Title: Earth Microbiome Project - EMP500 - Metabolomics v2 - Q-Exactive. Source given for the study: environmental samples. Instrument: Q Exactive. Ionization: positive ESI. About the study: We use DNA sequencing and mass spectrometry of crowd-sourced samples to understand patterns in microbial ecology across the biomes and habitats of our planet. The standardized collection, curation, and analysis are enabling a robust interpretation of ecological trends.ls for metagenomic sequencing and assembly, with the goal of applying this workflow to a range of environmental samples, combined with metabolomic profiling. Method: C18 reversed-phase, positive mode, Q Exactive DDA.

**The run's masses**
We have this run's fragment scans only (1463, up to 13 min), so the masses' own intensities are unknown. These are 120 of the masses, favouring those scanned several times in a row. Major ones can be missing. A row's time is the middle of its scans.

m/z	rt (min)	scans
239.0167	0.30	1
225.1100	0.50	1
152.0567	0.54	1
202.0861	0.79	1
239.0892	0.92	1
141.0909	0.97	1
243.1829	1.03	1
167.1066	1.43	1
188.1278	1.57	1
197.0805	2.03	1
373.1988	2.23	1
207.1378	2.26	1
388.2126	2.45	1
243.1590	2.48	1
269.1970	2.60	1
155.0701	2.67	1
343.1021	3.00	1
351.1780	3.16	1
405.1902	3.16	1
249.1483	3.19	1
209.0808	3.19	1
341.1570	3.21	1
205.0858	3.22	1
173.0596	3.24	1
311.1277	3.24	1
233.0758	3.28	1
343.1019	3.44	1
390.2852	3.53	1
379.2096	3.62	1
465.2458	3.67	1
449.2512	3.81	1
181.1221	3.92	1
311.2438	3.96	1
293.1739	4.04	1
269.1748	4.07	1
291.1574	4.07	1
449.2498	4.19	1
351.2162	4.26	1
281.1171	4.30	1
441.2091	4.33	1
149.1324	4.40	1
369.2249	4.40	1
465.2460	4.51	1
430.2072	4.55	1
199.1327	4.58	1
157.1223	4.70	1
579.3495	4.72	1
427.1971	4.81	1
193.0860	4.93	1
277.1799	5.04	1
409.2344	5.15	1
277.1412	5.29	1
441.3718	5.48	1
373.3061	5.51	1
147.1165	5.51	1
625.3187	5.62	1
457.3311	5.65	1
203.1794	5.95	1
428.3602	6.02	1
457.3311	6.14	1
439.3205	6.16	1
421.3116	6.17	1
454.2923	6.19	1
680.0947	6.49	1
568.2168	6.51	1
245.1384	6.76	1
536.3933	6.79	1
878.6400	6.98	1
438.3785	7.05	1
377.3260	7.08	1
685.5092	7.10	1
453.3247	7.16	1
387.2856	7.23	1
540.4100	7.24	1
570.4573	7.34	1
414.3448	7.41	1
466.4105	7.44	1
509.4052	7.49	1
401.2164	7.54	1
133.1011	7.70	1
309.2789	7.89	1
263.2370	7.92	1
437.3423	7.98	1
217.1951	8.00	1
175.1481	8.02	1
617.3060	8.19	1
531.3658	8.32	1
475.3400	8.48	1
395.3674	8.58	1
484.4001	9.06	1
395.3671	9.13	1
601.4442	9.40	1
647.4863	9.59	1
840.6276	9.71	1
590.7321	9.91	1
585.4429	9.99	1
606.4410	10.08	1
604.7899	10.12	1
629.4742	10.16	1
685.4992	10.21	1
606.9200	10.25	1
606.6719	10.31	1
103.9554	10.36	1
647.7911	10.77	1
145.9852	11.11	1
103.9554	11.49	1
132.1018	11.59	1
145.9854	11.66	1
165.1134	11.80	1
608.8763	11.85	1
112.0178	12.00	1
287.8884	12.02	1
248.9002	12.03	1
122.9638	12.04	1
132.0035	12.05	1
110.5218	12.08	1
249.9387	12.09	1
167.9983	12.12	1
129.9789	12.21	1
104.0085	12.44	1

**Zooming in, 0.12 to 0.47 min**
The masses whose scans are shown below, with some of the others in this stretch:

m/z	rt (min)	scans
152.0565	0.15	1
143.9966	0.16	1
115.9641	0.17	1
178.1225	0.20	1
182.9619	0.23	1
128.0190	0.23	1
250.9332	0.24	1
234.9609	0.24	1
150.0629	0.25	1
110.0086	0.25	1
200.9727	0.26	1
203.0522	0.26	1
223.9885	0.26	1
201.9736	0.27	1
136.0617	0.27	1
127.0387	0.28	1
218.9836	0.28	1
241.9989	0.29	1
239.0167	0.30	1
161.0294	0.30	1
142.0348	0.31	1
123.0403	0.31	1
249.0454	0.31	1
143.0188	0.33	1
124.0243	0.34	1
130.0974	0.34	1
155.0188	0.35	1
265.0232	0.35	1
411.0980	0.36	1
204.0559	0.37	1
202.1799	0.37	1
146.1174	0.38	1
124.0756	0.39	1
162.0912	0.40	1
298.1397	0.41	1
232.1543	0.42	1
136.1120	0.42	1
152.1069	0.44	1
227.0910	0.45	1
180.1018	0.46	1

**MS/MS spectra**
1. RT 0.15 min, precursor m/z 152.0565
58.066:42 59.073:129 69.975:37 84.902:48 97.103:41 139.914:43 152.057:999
Composition C5H6N5O+; not identified further. A better scan would help confirm this.

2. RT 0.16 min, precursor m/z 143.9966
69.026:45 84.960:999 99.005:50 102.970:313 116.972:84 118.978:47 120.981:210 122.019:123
Likely inorganic or metal-containing ion.

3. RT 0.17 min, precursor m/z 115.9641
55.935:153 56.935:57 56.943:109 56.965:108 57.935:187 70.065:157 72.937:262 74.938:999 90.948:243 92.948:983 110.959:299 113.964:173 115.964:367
Likely inorganic or metal-containing ion.

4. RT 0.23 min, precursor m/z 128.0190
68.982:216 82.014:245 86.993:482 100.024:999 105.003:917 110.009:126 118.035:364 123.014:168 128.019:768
Likely magnesium adduct ion: MgC3H6NO3+.

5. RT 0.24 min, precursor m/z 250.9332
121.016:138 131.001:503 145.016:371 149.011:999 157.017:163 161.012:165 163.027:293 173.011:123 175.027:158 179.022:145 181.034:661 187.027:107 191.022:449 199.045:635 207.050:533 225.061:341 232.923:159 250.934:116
Likely inorganic or metal-containing ion. A better scan would help confirm this.

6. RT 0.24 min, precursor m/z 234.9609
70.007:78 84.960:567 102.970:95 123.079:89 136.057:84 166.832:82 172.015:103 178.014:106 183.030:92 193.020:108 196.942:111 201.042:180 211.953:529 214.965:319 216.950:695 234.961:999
Likely inorganic or metal-containing ion. A better scan would help confirm this.

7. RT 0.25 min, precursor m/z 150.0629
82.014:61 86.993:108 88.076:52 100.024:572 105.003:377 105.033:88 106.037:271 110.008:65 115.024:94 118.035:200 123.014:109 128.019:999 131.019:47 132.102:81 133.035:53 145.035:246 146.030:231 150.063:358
Formula: undetermined. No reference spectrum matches.

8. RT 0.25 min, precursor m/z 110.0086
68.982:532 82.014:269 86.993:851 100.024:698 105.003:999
Likely magnesium adduct ion: MgC3H4NO2+.

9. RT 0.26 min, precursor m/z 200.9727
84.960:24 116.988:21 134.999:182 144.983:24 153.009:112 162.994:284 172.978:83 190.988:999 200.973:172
Likely calcium adduct ion: CaC8H3NO3+.

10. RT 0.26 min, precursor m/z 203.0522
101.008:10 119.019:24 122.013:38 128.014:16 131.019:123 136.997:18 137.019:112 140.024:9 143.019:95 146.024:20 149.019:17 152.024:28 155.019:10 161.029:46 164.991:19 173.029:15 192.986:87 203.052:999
Tentative composition C6H12NaO6+. A better scan would help confirm this.

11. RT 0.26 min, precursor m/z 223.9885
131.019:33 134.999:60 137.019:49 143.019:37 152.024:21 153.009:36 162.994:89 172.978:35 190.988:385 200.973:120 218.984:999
Likely metal adduct ion.

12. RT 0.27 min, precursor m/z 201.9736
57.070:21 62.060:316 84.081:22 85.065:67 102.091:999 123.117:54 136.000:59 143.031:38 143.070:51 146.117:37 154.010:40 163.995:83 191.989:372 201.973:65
Formula: undetermined. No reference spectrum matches.

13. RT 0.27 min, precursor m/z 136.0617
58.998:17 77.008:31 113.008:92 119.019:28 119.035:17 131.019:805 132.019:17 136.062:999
Composition C5H6N5+; not identified further.

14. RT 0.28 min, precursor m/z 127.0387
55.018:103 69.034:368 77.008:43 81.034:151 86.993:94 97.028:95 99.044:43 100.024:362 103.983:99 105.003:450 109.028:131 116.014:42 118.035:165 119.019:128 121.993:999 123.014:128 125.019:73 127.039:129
Composition C6H7O3+; not identified further. Much of the strong signal is not assigned to this ion.

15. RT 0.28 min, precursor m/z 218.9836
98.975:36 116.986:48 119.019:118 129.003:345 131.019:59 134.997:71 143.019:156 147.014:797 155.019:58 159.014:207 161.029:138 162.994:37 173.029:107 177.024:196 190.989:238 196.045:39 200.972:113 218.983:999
Tentative composition C7H4N2NaO3S+. This spectrum alone may not be enough to confirm it. Much of the strong signal is not assigned to this ion.

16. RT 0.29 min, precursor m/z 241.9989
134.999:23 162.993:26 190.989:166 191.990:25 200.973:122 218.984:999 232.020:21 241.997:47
Likely inorganic or metal-containing ion.

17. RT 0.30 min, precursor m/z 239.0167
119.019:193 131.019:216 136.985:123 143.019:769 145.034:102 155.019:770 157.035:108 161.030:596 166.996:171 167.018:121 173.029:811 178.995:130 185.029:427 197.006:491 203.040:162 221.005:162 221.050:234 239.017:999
Neutral losses: HCl to 203.040, C2H2O to 197.006, C2H4O2 to 178.995. Formula: undetermined. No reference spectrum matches.

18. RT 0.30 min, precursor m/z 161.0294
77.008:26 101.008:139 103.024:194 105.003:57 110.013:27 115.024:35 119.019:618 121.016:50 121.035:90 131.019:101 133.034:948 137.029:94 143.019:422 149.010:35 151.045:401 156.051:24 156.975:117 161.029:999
Likely magnesium adduct ion: MgC4H9O5+. A better scan would help confirm this.

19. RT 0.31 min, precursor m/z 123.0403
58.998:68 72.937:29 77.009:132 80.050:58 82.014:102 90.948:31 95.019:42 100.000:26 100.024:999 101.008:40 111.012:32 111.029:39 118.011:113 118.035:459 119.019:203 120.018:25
Likely magnesium adduct ion: MgC4H7N2O+.

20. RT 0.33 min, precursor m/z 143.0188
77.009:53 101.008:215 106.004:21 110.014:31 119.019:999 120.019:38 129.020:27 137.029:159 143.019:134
Likely magnesium adduct ion: MgC4H7O4+.

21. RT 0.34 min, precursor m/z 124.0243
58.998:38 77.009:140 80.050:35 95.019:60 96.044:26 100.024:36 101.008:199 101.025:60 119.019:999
Likely magnesium adduct ion: MgC4H6NO2+.

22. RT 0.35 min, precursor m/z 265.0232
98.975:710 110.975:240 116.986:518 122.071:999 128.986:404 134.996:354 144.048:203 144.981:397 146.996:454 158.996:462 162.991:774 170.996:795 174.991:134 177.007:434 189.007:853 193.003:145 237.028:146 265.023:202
Likely calcium adduct ion: CaC7H13O8+.

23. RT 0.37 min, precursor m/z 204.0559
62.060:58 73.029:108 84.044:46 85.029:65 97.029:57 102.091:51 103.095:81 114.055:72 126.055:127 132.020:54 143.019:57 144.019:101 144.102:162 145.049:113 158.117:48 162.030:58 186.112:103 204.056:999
Low-mass fragments fit 126.055 C6H8NO2+, 62.060 C2H8NO+. Formula: undetermined. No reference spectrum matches.

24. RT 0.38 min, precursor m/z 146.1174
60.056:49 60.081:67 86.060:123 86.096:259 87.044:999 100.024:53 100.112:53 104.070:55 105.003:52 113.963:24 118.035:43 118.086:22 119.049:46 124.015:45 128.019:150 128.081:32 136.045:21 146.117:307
Composition C7H16NO2+; not identified further. A better scan would help confirm this.
Assigned peaks:
  m/z 60.081 C3H10N+ (loss of C4H6O2)
  m/z 86.060 C4H8NO+ (loss of C3H8O)
  m/z 86.096 C5H12N+ (loss of C2H4O2)
  m/z 87.044 C4H7O2+ (loss of C3H9N)
  m/z 100.112 C6H14N+ (loss of CH2O2)
  m/z 104.070 C4H10NO2+ (loss of C3H6)
  m/z 146.117 C7H16NO2+ precursor
Chance of each structure for C7H16NO2 [M]+:
  Acetylcholine, CC(=O)OCC[N+](C)(C)C, p=0.32
  1-acetyloxyethyl(trimethyl)azanium, CC(=O)OC(C)[N+](C)(C)C, p=0.03
  2-formyloxypropyl(trimethyl)azanium, CC(C[N+](C)(C)C)OC=O, p=0.03
  Deoxycarnitine, C[N+](C)(C)CCCC(=O)O, p=0.03
  other, p=0.59

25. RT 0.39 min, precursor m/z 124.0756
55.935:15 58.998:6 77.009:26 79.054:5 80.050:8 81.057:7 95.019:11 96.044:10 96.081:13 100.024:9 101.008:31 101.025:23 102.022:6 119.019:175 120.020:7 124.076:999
Composition C7H10NO+; not identified further.

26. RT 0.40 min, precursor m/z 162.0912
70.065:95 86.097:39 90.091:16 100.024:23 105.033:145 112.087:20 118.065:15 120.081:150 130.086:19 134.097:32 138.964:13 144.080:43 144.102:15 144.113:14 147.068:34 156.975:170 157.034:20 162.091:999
C10H12NO+; most likely C10H11NO as [M+H]+. No structure assigned.
Assigned peaks:
  m/z 70.065 C4H8N+ (loss of C6H4O)
  m/z 105.033 C7H5O+ (loss of C3H7N)
  m/z 118.065 C8H8N+ (loss of C2H4O)
  m/z 120.081 C8H10N+ (loss of C2H2O)
  m/z 134.097 C9H12N+ (loss of CO)
  m/z 144.080 C10H10N+ (loss of H2O)
  m/z 147.068 C9H9NO+•
  m/z 162.091 C10H12NO+ precursor

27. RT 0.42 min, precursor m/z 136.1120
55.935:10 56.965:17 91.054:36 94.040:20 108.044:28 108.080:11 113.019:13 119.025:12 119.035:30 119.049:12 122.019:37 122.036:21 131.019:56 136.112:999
Composition C9H14N+; not identified further.

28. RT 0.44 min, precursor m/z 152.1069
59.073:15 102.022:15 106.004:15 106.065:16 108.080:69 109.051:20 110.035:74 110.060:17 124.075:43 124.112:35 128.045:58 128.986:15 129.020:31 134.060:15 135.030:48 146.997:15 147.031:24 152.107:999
Tentative composition C9H14NO+.

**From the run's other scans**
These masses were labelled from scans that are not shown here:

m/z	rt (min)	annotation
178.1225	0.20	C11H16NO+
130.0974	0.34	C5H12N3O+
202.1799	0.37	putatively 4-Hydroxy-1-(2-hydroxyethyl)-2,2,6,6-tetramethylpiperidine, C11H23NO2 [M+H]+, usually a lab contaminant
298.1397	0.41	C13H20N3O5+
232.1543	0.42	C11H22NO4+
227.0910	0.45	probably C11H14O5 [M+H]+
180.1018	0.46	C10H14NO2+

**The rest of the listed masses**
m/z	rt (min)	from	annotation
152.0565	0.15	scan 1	probably C5H6N5O+
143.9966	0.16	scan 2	probably an inorganic or metal-containing ion
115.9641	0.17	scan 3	probably an inorganic or metal-containing ion
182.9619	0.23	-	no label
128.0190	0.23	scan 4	probably a magnesium adduct ion
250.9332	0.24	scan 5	probably an inorganic or metal-containing ion
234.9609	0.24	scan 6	probably an inorganic or metal-containing ion
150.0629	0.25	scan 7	no label
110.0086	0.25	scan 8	probably a magnesium adduct ion
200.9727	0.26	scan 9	probably a calcium adduct ion
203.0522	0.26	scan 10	tentatively C6H12NaO6+
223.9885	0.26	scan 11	probably a metal adduct ion
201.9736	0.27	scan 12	no label
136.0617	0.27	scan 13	probably C5H6N5+
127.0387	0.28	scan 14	probably C6H7O3+ (the spectrum may be mixed)
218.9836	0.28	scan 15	tentatively C7H4N2NaO3S+ (the spectrum may be mixed)
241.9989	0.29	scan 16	probably an inorganic or metal-containing ion
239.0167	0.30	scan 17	no label
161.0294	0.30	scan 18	probably a magnesium adduct ion
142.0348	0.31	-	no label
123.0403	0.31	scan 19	probably a magnesium adduct ion
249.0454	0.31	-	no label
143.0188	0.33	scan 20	probably a magnesium adduct ion
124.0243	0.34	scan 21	probably a magnesium adduct ion
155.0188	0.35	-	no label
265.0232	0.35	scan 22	probably a calcium adduct ion
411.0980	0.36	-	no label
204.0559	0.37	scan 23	no label
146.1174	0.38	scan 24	probably C7H16NO2+
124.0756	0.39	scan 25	probably C7H10NO+
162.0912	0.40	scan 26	probably C10H11NO [M+H]+
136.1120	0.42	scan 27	probably C9H14N+
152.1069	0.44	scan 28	tentatively C9H14NO+